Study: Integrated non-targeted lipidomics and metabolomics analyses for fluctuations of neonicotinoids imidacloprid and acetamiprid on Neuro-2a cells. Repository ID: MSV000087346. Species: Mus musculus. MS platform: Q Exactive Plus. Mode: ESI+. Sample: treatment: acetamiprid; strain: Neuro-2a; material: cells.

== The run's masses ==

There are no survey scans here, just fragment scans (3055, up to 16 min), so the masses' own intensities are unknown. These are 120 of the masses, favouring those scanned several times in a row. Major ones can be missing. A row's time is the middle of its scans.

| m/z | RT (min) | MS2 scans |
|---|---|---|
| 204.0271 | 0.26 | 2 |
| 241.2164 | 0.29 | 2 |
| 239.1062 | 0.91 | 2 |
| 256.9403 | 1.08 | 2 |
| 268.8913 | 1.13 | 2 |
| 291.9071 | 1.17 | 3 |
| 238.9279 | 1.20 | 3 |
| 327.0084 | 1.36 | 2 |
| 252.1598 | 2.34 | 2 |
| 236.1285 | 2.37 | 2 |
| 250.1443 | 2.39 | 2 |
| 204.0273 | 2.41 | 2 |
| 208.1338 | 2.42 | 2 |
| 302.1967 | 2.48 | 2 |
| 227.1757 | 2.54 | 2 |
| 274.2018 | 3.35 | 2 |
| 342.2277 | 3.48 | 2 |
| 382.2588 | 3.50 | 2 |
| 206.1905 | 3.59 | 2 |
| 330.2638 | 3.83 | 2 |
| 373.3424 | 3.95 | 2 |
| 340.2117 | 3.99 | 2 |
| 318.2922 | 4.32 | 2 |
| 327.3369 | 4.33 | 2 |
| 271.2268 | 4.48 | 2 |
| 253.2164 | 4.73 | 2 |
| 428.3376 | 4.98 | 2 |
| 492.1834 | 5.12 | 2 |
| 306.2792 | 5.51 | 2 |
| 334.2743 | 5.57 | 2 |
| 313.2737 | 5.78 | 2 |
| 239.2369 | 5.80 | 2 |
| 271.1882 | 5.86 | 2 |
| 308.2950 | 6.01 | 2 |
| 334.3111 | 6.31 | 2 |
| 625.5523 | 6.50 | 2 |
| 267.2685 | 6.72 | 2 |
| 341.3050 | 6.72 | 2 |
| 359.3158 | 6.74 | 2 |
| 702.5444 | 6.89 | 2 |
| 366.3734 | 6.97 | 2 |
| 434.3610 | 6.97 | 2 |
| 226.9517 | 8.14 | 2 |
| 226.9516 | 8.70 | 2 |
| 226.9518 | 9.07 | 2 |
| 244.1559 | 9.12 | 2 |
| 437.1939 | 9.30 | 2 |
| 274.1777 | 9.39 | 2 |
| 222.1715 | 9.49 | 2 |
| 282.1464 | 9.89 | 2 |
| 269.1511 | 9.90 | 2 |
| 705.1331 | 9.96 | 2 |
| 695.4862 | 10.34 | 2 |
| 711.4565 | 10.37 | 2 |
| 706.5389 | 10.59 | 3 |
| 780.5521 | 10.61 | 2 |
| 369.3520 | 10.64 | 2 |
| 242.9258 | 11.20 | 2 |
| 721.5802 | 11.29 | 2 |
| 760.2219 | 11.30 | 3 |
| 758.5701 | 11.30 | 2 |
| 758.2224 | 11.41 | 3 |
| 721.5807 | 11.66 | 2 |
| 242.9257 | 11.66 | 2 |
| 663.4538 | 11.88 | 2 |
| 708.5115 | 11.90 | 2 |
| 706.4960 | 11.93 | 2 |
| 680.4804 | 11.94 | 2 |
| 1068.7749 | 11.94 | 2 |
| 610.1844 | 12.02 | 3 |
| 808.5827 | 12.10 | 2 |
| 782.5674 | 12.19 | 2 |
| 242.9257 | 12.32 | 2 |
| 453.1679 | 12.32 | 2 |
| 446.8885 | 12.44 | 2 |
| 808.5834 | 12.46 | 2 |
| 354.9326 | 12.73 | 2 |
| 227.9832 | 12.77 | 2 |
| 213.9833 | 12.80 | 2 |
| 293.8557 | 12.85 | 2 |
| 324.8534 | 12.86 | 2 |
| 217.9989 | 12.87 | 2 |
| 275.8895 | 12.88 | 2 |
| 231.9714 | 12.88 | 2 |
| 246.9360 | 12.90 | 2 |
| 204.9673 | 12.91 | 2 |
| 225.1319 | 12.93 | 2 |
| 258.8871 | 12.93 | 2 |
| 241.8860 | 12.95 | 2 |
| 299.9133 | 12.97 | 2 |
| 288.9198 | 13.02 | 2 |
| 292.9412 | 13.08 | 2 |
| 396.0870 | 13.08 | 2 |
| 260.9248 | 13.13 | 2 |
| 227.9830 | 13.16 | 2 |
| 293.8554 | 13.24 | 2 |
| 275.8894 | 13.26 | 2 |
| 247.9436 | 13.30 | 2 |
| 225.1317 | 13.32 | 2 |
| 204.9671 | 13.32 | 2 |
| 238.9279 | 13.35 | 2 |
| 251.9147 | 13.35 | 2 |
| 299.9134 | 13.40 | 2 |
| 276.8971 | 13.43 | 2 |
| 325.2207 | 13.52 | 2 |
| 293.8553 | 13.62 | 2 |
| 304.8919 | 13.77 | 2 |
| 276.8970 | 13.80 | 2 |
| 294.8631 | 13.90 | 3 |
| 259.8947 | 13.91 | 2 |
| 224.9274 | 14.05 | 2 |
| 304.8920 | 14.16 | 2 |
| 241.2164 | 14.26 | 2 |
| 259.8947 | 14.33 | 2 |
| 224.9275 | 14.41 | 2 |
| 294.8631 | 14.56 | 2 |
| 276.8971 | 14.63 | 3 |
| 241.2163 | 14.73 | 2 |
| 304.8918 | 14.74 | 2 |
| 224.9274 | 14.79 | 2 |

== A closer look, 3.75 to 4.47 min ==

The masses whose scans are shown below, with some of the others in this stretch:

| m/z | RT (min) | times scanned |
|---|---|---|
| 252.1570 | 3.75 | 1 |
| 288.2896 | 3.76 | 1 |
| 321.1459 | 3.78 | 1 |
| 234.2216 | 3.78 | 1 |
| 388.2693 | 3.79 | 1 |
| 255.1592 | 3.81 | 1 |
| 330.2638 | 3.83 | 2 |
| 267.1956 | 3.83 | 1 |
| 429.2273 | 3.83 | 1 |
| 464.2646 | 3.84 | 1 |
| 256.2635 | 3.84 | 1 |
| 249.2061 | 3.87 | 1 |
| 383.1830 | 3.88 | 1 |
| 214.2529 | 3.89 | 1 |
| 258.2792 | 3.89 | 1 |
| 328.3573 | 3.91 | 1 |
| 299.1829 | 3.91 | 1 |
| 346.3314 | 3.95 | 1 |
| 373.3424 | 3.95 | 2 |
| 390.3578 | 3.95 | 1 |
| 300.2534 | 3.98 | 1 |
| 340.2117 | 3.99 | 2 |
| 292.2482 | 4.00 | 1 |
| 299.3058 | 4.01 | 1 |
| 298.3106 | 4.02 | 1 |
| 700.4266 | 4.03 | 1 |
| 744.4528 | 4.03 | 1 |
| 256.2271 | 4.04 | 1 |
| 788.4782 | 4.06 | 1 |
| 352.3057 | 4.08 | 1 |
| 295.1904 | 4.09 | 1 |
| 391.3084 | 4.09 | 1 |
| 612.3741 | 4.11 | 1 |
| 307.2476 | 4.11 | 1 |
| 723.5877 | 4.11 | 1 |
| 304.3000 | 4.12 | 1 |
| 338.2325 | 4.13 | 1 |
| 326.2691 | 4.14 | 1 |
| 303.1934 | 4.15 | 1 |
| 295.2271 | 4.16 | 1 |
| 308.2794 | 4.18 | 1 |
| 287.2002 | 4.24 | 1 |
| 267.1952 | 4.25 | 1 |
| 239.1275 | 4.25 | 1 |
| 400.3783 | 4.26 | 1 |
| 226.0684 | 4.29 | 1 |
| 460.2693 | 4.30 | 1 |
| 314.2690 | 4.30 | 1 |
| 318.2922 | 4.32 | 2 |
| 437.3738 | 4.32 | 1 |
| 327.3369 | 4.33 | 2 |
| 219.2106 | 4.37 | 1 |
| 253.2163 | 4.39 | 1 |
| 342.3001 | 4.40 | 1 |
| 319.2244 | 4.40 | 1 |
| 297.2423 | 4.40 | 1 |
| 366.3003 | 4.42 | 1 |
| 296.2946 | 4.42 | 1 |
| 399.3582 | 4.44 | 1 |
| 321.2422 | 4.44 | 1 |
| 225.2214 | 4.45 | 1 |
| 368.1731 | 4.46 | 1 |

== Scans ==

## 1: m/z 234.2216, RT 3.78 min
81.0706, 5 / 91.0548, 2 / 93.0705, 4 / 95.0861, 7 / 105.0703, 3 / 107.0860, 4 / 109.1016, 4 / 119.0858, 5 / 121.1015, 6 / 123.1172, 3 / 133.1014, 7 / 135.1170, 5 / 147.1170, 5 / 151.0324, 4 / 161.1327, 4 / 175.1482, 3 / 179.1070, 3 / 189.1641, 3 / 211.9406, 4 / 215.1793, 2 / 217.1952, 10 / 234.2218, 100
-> Ion formula C16H28N+; adduct and structure open. (p = 0.97).
Assigned peaks: 234.2218 C16H28N+ (precursor) | 217.1952 C16H25+ (loss of NH3) | 189.1641 C14H21+ (loss of C2H7N) | 175.1482 C13H19+ (loss of C3H9N) | 161.1327 C12H17+ (loss of C4H11N) | 147.1170 C11H15+ (loss of C5H13N) | 135.1170 C10H15+ (loss of C6H13N) | 133.1014 C10H13+ | 123.1172 C9H15+ | 121.1015 C9H13+ | 119.0858 C9H11+ | 109.1016 C8H13+ | 107.0860 C8H11+ | 105.0703 C8H9+ | 95.0861 C7H11+ | 93.0705 C7H9+ | 91.0548 C7H7+ | 81.0706 C6H9+

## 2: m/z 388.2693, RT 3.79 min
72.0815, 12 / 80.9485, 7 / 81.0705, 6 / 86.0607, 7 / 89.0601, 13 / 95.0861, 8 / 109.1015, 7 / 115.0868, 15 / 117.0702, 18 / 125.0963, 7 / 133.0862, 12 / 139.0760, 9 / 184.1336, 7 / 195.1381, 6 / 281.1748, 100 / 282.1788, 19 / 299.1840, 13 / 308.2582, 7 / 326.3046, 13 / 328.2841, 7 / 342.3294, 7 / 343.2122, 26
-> Ion formula probably C20H38NO6+. Some main peaks are unassigned, so the spectrum may be mixed.

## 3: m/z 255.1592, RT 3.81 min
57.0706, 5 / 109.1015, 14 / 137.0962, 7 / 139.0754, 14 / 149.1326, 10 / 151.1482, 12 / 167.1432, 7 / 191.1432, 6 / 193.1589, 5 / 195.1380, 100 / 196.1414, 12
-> Ion formula C14H23O4+; adduct and structure open. (p = 0.99).
Assigned peaks: 195.1380 C12H19O2+ (loss of C2H4O2) | 193.1589 C13H21O+ (loss of CH2O3) | 191.1432 C13H19O+ (loss of CH2O2 + H2O) | 167.1432 C11H19O+ (loss of C3H4O3) | 151.1482 C11H19+ | 149.1326 C11H17+ | 139.0754 C8H11O2+ | 137.0962 C9H13O+ | 109.1015 C8H13+ | 57.0706 C4H9+

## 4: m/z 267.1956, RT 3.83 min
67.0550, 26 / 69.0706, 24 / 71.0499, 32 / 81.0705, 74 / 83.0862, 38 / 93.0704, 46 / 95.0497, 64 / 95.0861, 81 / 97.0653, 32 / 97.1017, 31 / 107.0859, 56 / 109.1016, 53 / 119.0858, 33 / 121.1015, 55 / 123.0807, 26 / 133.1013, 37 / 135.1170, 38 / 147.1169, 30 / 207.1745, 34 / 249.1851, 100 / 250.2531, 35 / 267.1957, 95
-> Ion formula C16H27O3+; adduct and structure open. (p = 1.00).
Assigned peaks: 267.1957 C16H27O3+ (precursor) | 249.1851 C16H25O2+ (loss of H2O) | 207.1745 C14H23O+ (loss of C2H4O2) | 147.1169 C11H15+ | 135.1170 C10H15+ | 133.1013 C10H13+ | 123.0807 C8H11O+ | 121.1015 C9H13+ | 119.0858 C9H11+ | 109.1016 C8H13+ | 107.0859 C8H11+ | 97.1017 C7H13+ | 97.0653 C6H9O+ | 95.0861 C7H11+ | 95.0497 C6H7O+ | 93.0704 C7H9+ | 83.0862 C6H11+ | 81.0705 C6H9+ | 71.0499 C4H7O+ | 69.0706 C5H9+ | 67.0550 C5H7+

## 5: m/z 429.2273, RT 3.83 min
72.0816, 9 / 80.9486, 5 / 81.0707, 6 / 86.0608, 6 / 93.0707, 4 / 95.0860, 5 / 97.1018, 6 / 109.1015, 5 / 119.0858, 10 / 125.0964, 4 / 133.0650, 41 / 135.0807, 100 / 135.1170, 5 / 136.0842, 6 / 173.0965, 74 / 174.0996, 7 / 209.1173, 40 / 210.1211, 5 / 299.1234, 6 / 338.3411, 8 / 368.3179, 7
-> Ion formula C25H33O6+; adduct and structure open. (p = 0.96).
Assigned peaks: 209.1173 C12H17O3+ | 173.0965 C12H13O+ | 135.1170 C10H15+ | 135.0807 C9H11O+ | 133.0650 C9H9O+ | 125.0964 C8H13O+ | 119.0858 C9H11+ | 109.1015 C8H13+ | 97.1018 C7H13+ | 95.0860 C7H11+ | 93.0707 C7H9+ | 81.0707 C6H9+

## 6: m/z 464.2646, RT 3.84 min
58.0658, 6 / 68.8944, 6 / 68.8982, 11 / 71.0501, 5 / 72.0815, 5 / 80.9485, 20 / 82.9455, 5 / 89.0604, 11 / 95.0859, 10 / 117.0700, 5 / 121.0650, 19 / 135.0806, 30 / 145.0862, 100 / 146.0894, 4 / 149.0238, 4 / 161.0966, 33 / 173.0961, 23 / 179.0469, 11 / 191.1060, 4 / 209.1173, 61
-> Candidate ion formulas, none certain: C25H38NO7+ 0.75. Under C25H38NO7+: peaks explained: 209.1173 C12H17O3+, 173.0961 C12H13O+, 161.0966 C11H13O+, 149.0238 C8H5O3+, 145.0862 C7H13O3+, 135.0806 C9H11O+, 121.0650 C8H9O+, 117.0700 C9H9+, 95.0859 C7H11+, 71.0501 C4H7O+. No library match.

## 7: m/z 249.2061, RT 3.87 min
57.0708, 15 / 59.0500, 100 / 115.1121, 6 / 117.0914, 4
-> Likely formula C13H28O4 ([M+H]+, ion C13H29O4+). (p = 0.99). Likely class: Organooxygen compounds.
Assigned peaks: 117.0914 C6H13O2+ | 115.1121 C7H15O+ | 59.0500 C3H7O+ | 57.0708 C4H9+
Possible structures for C13H28O4 [M+H]+ (probability): Tri(propylene glycol) butyl ether, CCCCOCC(C)OCC(C)OCC(C)O: 11% | 2-[2-(2-butoxypropoxy)propoxy]propan-1-ol, CCCCOC(C)COC(C)COC(C)CO: 4% | 3-[3-(3-butoxypropoxy)propoxy]propan-1-ol, CCCCOCCCOCCCOCCCO: 3% | none of these: 82%

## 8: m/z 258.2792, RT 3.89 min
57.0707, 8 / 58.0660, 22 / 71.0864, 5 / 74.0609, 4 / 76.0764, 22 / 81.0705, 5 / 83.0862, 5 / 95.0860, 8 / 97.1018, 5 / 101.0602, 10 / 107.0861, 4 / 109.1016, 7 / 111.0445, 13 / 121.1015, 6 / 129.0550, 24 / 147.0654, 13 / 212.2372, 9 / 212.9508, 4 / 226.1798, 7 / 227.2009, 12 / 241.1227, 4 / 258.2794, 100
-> Ion formula probably C16H36NO+.

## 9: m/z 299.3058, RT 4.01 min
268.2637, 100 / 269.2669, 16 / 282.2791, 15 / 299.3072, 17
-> Likely formula C18H38N2O ([M+H]+, ion C18H39N2O+). (p = 0.99).
Assigned peaks: 299.3072 C18H39N2O+ (precursor) | 282.2791 C18H36NO+ (loss of NH3) | 268.2637 C17H34NO+ (loss of CH5N)
Possible structures for C18H38N2O [M+H]+ (probability): N-[3-(methylamino)propyl]tetradecanamide, CCCCCCCCCCCCCC(=O)NCCCNC: 50% | none of these: 50%

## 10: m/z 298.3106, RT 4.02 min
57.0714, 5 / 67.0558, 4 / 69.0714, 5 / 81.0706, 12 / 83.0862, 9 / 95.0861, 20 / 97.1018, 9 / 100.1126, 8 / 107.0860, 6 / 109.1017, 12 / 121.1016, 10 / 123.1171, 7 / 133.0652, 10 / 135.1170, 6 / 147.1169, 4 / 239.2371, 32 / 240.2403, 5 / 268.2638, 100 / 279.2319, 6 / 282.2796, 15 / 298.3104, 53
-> Ion formula C19H40NO+; adduct and structure open. (p = 1.00).
Assigned peaks: 298.3104 C19H40NO+ (precursor) | 282.2796 C18H36NO+ (loss of CH4) | 268.2638 C17H34NO+ (loss of C2H6) | 239.2371 C16H31O+ (loss of C3H9N) | 135.1170 C10H15+ | 123.1171 C9H15+ | 121.1016 C9H13+ | 109.1017 C8H13+ | 107.0860 C8H11+ | 100.1126 C6H14N+ | 97.1018 C7H13+ | 95.0861 C7H11+ | 83.0862 C6H11+ | 81.0706 C6H9+
Possible structures for C19H40NO [M]+ (probability): trimethyl(5-oxohexadecyl)azanium, CCCCCCCCCCCC(=O)CCCC[N+](C)(C)C: 16% | none of these: 84%

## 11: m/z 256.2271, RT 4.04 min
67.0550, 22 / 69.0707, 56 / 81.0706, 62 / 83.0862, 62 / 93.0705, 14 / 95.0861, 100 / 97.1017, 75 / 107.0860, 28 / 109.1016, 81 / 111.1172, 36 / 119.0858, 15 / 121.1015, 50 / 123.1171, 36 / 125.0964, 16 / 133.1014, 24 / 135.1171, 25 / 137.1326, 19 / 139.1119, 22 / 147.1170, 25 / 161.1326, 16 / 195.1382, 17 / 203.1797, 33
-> Ion formula C15H30NO2+; adduct and structure open. (p = 0.99).
Assigned peaks: 203.1797 C15H23+ (loss of 2 H2O + NH3) | 161.1326 C12H17+ | 139.1119 C9H15O+ | 137.1326 C10H17+ | 135.1171 C10H15+ | 133.1014 C10H13+ | 125.0964 C8H13O+ | 123.1171 C9H15+ | 121.1015 C9H13+ | 119.0858 C9H11+ | 111.1172 C8H15+ | 109.1016 C8H13+ | 107.0860 C8H11+ | 97.1017 C7H13+ | 95.0861 C7H11+ | 93.0705 C7H9+ | 83.0862 C6H11+ | 81.0706 C6H9+ | 69.0707 C5H9+ | 67.0550 C5H7+

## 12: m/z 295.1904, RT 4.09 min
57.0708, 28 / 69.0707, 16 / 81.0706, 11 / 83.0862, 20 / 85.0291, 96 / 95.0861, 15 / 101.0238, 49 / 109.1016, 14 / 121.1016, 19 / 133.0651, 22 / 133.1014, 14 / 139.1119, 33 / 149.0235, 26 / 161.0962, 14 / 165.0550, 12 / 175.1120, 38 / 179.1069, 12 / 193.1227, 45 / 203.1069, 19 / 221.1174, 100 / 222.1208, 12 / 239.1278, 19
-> Ion formula C17H27O4+; adduct and structure open. (p = 0.99).
Assigned peaks: 239.1278 C13H19O4+ (loss of C4H8) | 221.1174 C13H17O3+ (loss of C4H10O) | 193.1227 C12H17O2+ | 179.1069 C11H15O2+ | 175.1120 C12H15O+ | 165.0550 C9H9O3+ | 161.0962 C11H13O+ | 149.0235 C8H5O3+ | 139.1119 C9H15O+ | 133.1014 C10H13+ | 133.0651 C9H9O+ | 121.1016 C9H13+ | 109.1016 C8H13+ | 101.0238 C4H5O3+ | 95.0861 C7H11+ | 85.0291 C4H5O2+ | 83.0862 C6H11+ | 81.0706 C6H9+ | 69.0707 C5H9+ | 57.0708 C4H9+

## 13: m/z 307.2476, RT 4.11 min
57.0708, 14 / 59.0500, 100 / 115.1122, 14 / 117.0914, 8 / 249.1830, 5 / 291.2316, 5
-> Likely formula C16H34O5 ([M+H]+, ion C16H35O5+). (p = 0.97).
Assigned peaks: 117.0914 C6H13O2+ | 115.1122 C7H15O+ | 59.0500 C3H7O+ | 57.0708 C4H9+

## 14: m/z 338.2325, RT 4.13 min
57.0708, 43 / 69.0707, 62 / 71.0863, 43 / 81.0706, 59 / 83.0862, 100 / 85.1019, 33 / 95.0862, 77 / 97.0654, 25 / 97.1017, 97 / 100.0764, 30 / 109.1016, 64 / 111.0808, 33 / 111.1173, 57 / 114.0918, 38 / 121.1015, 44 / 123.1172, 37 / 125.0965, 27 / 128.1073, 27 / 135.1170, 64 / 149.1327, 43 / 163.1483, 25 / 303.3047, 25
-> Ion formula C19H32NO4+; adduct and structure open. (p = 0.99).
Assigned peaks: 163.1483 C12H19+ | 149.1327 C11H17+ | 135.1170 C10H15+ | 125.0965 C8H13O+ | 123.1172 C9H15+ | 121.1015 C9H13+ | 111.1173 C8H15+ | 111.0808 C7H11O+ | 109.1016 C8H13+ | 97.1017 C7H13+ | 97.0654 C6H9O+ | 95.0862 C7H11+ | 85.1019 C6H13+ | 83.0862 C6H11+ | 81.0706 C6H9+ | 71.0863 C5H11+ | 69.0707 C5H9+ | 57.0708 C4H9+

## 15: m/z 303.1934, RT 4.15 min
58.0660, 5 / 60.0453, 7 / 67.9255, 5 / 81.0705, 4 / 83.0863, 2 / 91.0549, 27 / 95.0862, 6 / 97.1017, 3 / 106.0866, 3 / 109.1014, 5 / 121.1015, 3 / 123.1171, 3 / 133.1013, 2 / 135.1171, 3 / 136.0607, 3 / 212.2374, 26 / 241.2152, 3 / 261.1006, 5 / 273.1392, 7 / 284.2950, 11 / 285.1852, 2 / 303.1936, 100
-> Small ions: 135.1171 C10H15+, 133.1013 C10H13+, 123.1171 C9H15+, 121.1015 C9H13+, 109.1014 C8H13+, 106.0866 C4H12NO2+, 97.1017 C7H13+, 95.0862 C7H11+, 91.0549 C7H7+, 83.0863 C6H11+, 81.0705 C6H9+, 60.0453 C2H6NO+. No confident formula. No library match.

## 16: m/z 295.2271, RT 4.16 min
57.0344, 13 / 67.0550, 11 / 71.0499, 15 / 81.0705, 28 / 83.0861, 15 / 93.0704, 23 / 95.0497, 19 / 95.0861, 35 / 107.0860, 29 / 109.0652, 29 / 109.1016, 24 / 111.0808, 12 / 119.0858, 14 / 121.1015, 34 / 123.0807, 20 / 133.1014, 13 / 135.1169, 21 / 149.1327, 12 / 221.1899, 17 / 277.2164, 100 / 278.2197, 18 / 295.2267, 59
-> Likely formula C18H30O3 ([M+H]+, ion C18H31O3+). (p = 0.98).
Assigned peaks: 295.2267 C18H31O3+ (precursor) | 277.2164 C18H29O2+ (loss of H2O) | 221.1899 C15H25O+ (loss of C3H6O2) | 149.1327 C11H17+ | 135.1169 C10H15+ | 133.1014 C10H13+ | 123.0807 C8H11O+ | 121.1015 C9H13+ | 119.0858 C9H11+ | 111.0808 C7H11O+ | 109.1016 C8H13+ | 109.0652 C7H9O+ | 107.0860 C8H11+ | 95.0861 C7H11+ | 95.0497 C6H7O+ | 93.0704 C7H9+ | 83.0861 C6H11+ | 81.0705 C6H9+ | 71.0499 C4H7O+ | 67.0550 C5H7+ | 57.0344 C3H5O+

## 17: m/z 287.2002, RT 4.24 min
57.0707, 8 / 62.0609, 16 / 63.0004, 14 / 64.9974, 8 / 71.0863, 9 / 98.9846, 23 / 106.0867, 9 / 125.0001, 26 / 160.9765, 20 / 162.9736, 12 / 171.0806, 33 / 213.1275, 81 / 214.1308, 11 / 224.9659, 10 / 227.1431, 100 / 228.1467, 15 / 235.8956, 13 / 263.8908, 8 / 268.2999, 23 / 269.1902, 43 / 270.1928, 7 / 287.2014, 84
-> Ion formula C19H27O2+; adduct and structure open. (p = 0.91).
Assigned peaks: 287.2014 C19H27O2+ (precursor) | 269.1902 C19H25O+ (loss of H2O) | 227.1431 C16H19O+ (loss of C3H8O) | 213.1275 C15H17O+ (loss of C4H10O) | 171.0806 C12H11O+ | 71.0863 C5H11+ | 57.0707 C4H9+

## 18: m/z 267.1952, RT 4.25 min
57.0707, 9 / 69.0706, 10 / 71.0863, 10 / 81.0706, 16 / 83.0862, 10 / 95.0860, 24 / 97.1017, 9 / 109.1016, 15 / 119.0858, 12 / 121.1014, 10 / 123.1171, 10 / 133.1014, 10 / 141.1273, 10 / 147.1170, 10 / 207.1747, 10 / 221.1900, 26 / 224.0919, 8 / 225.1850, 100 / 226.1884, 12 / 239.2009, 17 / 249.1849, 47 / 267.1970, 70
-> Ion formula C16H27O3+; adduct and structure open. (p = 0.99).
Assigned peaks: 267.1970 C16H27O3+ (precursor) | 249.1849 C16H25O2+ (loss of H2O) | 239.2009 C15H27O2+ (loss of CO) | 225.1850 C14H25O2+ (loss of C2H2O) | 221.1900 C15H25O+ (loss of CH2O2) | 207.1747 C14H23O+ (loss of C2H4O2) | 147.1170 C11H15+ | 141.1273 C9H17O+ | 133.1014 C10H13+ | 123.1171 C9H15+ | 121.1014 C9H13+ | 119.0858 C9H11+ | 109.1016 C8H13+ | 97.1017 C7H13+ | 95.0860 C7H11+ | 83.0862 C6H11+ | 81.0706 C6H9+ | 71.0863 C5H11+ | 69.0706 C5H9+ | 57.0707 C4H9+

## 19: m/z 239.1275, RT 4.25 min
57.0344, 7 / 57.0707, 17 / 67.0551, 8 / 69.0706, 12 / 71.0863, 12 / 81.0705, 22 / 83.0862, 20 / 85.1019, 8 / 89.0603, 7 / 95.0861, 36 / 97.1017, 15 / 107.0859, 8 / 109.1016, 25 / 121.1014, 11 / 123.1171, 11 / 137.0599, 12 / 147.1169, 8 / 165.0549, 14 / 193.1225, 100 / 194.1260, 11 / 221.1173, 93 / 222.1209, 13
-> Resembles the [M+H-H2O]+ spectrum of 5-(6-Methyl-6-hydroxyheptyl)furan-2(5H)-one (CC(C)(O)CCCCCC1C=CC(=O)O1, m/z 195.1380); the precursor differs by +CO2. That gives C13H19O4+. Treat the relationship as a lead only.
Assigned peaks: 221.1173 C13H17O3+ (loss of H2O) | 193.1225 C12H17O2+ (loss of CH2O2) | 165.0549 C9H9O3+ (loss of C4H10O) | 147.1169 C11H15+ (loss of C2H4O4) | 137.0599 C8H9O2+ | 123.1171 C9H15+ | 121.1014 C9H13+ | 109.1016 C8H13+ | 107.0859 C8H11+ | 97.1017 C7H13+ | 95.0861 C7H11+ | 89.0603 C4H9O2+ | 83.0862 C6H11+ | 81.0705 C6H9+ | 69.0706 C5H9+ | 67.0551 C5H7+ | 57.0707 C4H9+ | 57.0344 C3H5O+

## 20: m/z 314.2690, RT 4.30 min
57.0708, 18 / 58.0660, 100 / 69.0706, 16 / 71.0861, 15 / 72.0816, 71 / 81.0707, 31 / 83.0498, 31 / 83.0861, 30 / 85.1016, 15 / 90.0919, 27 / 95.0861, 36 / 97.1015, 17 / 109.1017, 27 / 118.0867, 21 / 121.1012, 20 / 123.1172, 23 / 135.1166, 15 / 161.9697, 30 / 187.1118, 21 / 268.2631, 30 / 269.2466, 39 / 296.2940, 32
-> Ion formula C18H36NO3+; adduct and structure open. (p = 1.00).
Assigned peaks: 135.1166 C10H15+ | 123.1172 C9H15+ | 121.1012 C9H13+ | 118.0867 C5H12NO2+ | 109.1017 C8H13+ | 97.1015 C7H13+ | 95.0861 C7H11+ | 90.0919 C4H12NO+ | 85.1016 C6H13+ | 83.0861 C6H11+ | 83.0498 C5H7O+ | 81.0707 C6H9+ | 72.0816 C4H10N+ | 71.0861 C5H11+ | 69.0706 C5H9+ | 58.0660 C3H8N+ | 57.0708 C4H9+

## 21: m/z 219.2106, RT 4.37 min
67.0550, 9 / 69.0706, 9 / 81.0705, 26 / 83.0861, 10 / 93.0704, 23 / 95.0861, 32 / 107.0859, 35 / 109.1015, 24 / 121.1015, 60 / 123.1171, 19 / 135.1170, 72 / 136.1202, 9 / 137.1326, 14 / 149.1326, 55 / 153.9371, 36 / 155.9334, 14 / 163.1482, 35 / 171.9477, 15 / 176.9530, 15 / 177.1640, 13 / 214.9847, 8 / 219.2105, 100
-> Ion formula C16H27+; adduct and structure open. (p = 1.00).
Assigned peaks: 219.2105 C16H27+ (precursor) | 177.1640 C13H21+ (loss of C3H6) | 163.1482 C12H19+ (loss of C4H8) | 149.1326 C11H17+ (loss of C5H10) | 137.1326 C10H17+ (loss of C6H10) | 135.1170 C10H15+ (loss of C6H12) | 123.1171 C9H15+ (loss of C7H12) | 121.1015 C9H13+ (loss of C7H14) | 109.1015 C8H13+ | 107.0859 C8H11+ | 95.0861 C7H11+ | 93.0704 C7H9+ | 83.0861 C6H11+ | 81.0705 C6H9+ | 69.0706 C5H9+ | 67.0550 C5H7+

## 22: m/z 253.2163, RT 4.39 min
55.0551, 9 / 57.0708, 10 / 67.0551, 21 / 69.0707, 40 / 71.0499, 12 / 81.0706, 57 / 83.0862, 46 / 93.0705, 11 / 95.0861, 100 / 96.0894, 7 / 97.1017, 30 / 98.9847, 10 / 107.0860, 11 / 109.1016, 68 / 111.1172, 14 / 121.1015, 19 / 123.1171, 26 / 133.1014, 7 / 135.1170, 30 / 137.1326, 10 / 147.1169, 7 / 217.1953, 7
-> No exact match. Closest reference: FA 16:1 ([M+H-H2O]+ 237.2213), shifted by +15.9949 (+O). That gives C16H29O2+. Reads as an extra oxygen (hydroxylated or oxidized form). Treat the relationship as a lead only.
Assigned peaks: 137.1326 C10H17+ | 135.1170 C10H15+ | 123.1171 C9H15+ | 121.1015 C9H13+ | 111.1172 C8H15+ | 109.1016 C8H13+ | 107.0860 C8H11+ | 97.1017 C7H13+ | 95.0861 C7H11+ | 93.0705 C7H9+ | 83.0862 C6H11+ | 81.0706 C6H9+ | 71.0499 C4H7O+ | 69.0707 C5H9+ | 67.0551 C5H7+ | 57.0708 C4H9+ | 55.0551 C4H7+

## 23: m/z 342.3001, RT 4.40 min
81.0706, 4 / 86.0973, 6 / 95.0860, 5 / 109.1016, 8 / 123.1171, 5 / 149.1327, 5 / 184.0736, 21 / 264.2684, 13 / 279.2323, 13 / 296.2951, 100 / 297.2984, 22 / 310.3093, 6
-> Likely formula C20H39NO3 ([M+H]+, ion C20H40NO3+). (p = 0.74).
Assigned peaks: 296.2951 C19H38NO+ (loss of CH2O2) | 279.2323 C18H31O2+ | 264.2684 C18H34N+ (loss of C2H6O3) | 149.1327 C11H17+ | 123.1171 C9H15+ | 109.1016 C8H13+ | 95.0860 C7H11+ | 86.0973 C5H12N+ | 81.0706 C6H9+

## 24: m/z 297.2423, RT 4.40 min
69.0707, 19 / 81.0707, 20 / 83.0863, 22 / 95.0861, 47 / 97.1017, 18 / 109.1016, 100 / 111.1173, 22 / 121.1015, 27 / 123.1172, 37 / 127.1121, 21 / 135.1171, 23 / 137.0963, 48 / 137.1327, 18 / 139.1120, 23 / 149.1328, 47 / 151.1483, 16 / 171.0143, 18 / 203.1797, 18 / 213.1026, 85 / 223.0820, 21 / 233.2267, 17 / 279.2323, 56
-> Ion formula C18H33O3+; adduct and structure open. (p = 1.00).
Assigned peaks: 279.2323 C18H31O2+ (loss of H2O) | 233.2267 C17H29+ (loss of CH2O2 + H2O) | 203.1797 C15H23+ | 151.1483 C11H19+ | 149.1328 C11H17+ | 139.1120 C9H15O+ | 137.1327 C10H17+ | 137.0963 C9H13O+ | 135.1171 C10H15+ | 127.1121 C8H15O+ | 123.1172 C9H15+ | 121.1015 C9H13+ | 111.1173 C8H15+ | 109.1016 C8H13+ | 97.1017 C7H13+ | 95.0861 C7H11+ | 83.0863 C6H11+ | 81.0707 C6H9+ | 69.0707 C5H9+

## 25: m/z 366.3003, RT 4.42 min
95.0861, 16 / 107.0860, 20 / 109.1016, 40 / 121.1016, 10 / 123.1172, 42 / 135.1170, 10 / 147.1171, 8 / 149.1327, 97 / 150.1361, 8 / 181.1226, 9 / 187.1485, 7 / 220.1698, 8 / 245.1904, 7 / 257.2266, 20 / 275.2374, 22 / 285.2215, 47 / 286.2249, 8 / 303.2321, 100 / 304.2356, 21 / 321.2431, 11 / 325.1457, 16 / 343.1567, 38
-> Likely formula C22H36O3 ([M+NH4]+, ion C22H40NO3+). (p = 0.97). Likely class: Prenol lipids.
Assigned peaks: 321.2431 C20H33O3+ (loss of C2H7N) | 303.2321 C20H31O2+ | 285.2215 C20H29O+ | 275.2374 C19H31O+ (loss of C3H9NO2) | 257.2266 C19H29+ | 220.1698 C14H22NO+ | 187.1485 C14H19+ | 181.1226 C11H17O2+ | 149.1327 C11H17+ | 147.1171 C11H15+ | 135.1170 C10H15+ | 123.1172 C9H15+ | 121.1016 C9H13+ | 109.1016 C8H13+ | 107.0860 C8H11+ | 95.0861 C7H11+

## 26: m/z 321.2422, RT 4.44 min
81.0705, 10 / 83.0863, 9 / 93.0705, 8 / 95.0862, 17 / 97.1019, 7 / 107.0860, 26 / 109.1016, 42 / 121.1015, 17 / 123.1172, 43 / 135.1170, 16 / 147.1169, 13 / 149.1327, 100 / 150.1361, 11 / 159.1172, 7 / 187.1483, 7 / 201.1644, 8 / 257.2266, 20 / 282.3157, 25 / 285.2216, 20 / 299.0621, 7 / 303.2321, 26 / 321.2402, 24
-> Ion formula C20H33O3+; adduct and structure open. (p = 1.00). Likely class: Prenol lipids.
Assigned peaks: 321.2402 C20H33O3+ (precursor) | 303.2321 C20H31O2+ (loss of H2O) | 285.2216 C20H29O+ (loss of 2 H2O) | 257.2266 C19H29+ (loss of CH2O2 + H2O) | 201.1644 C15H21+ | 187.1483 C14H19+ | 159.1172 C12H15+ | 149.1327 C11H17+ | 147.1169 C11H15+ | 135.1170 C10H15+ | 123.1172 C9H15+ | 121.1015 C9H13+ | 109.1016 C8H13+ | 107.0860 C8H11+ | 97.1019 C7H13+ | 95.0862 C7H11+ | 93.0705 C7H9+ | 83.0863 C6H11+ | 81.0705 C6H9+

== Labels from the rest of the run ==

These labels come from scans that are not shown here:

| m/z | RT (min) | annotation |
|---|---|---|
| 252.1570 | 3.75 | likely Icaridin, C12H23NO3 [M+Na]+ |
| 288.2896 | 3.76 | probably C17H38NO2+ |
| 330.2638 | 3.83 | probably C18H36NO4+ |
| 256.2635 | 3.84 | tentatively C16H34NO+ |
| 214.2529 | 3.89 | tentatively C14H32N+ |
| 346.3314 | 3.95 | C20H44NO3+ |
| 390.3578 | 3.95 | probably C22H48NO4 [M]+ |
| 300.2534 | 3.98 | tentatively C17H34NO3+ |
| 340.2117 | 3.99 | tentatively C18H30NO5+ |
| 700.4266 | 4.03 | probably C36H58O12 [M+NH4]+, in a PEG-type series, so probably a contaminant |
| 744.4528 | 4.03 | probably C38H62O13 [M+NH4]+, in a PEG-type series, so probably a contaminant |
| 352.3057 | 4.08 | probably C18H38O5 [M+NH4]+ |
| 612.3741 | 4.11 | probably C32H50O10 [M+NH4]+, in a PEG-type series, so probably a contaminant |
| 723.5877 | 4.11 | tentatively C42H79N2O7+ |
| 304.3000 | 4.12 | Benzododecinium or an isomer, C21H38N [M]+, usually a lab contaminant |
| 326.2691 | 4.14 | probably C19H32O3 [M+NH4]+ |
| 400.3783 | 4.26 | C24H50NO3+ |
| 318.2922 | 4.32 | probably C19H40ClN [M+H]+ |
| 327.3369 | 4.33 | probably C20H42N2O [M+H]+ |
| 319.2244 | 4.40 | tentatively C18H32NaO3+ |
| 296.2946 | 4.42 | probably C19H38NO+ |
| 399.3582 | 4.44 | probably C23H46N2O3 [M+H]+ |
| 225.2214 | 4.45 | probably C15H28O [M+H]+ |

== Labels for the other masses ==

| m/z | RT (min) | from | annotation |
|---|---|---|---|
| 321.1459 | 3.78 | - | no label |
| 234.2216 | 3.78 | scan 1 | C16H28N+ |
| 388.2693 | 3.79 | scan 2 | tentatively C20H38NO6+ (the spectrum may be mixed) |
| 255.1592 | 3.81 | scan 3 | C14H23O4+ |
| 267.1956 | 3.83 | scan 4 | C16H27O3+ |
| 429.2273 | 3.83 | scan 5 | C25H33O6+ |
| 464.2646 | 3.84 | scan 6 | no label |
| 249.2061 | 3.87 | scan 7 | probably C13H28O4 [M+H]+ |
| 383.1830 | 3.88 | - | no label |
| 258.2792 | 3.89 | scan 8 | tentatively C16H36NO+ |
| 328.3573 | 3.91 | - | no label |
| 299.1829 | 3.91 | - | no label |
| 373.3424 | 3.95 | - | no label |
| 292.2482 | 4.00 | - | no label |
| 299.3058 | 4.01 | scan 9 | probably C18H38N2O [M+H]+ |
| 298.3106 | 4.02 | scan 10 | C19H40NO+ |
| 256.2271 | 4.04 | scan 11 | C15H30NO2+ |
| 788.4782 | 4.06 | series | probably a PEG-type polymer or detergent, one of a series with steps of C2H4O |
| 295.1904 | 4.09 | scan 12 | C17H27O4+ |
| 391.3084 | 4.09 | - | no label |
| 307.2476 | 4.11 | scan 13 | probably C16H34O5 [M+H]+ |
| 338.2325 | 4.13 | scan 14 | C19H32NO4+ |
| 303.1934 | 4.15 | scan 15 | no label |
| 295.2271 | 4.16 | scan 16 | probably C18H30O3 [M+H]+ |
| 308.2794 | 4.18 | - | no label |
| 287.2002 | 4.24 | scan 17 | C19H27O2+ |
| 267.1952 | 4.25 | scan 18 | C16H27O3+ |
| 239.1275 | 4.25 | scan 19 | C13H19O4+ |
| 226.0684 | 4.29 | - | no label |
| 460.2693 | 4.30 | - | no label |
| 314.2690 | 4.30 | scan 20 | C18H36NO3+ |
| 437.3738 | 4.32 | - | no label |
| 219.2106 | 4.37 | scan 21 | C16H27+ |
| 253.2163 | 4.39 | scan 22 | C16H29O2+ |
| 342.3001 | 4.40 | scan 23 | probably C20H39NO3 [M+H]+ |
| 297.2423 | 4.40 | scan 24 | C18H33O3+ |
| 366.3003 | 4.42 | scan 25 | probably C22H36O3 [M+NH4]+ |
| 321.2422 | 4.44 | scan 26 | C20H33O3+ |
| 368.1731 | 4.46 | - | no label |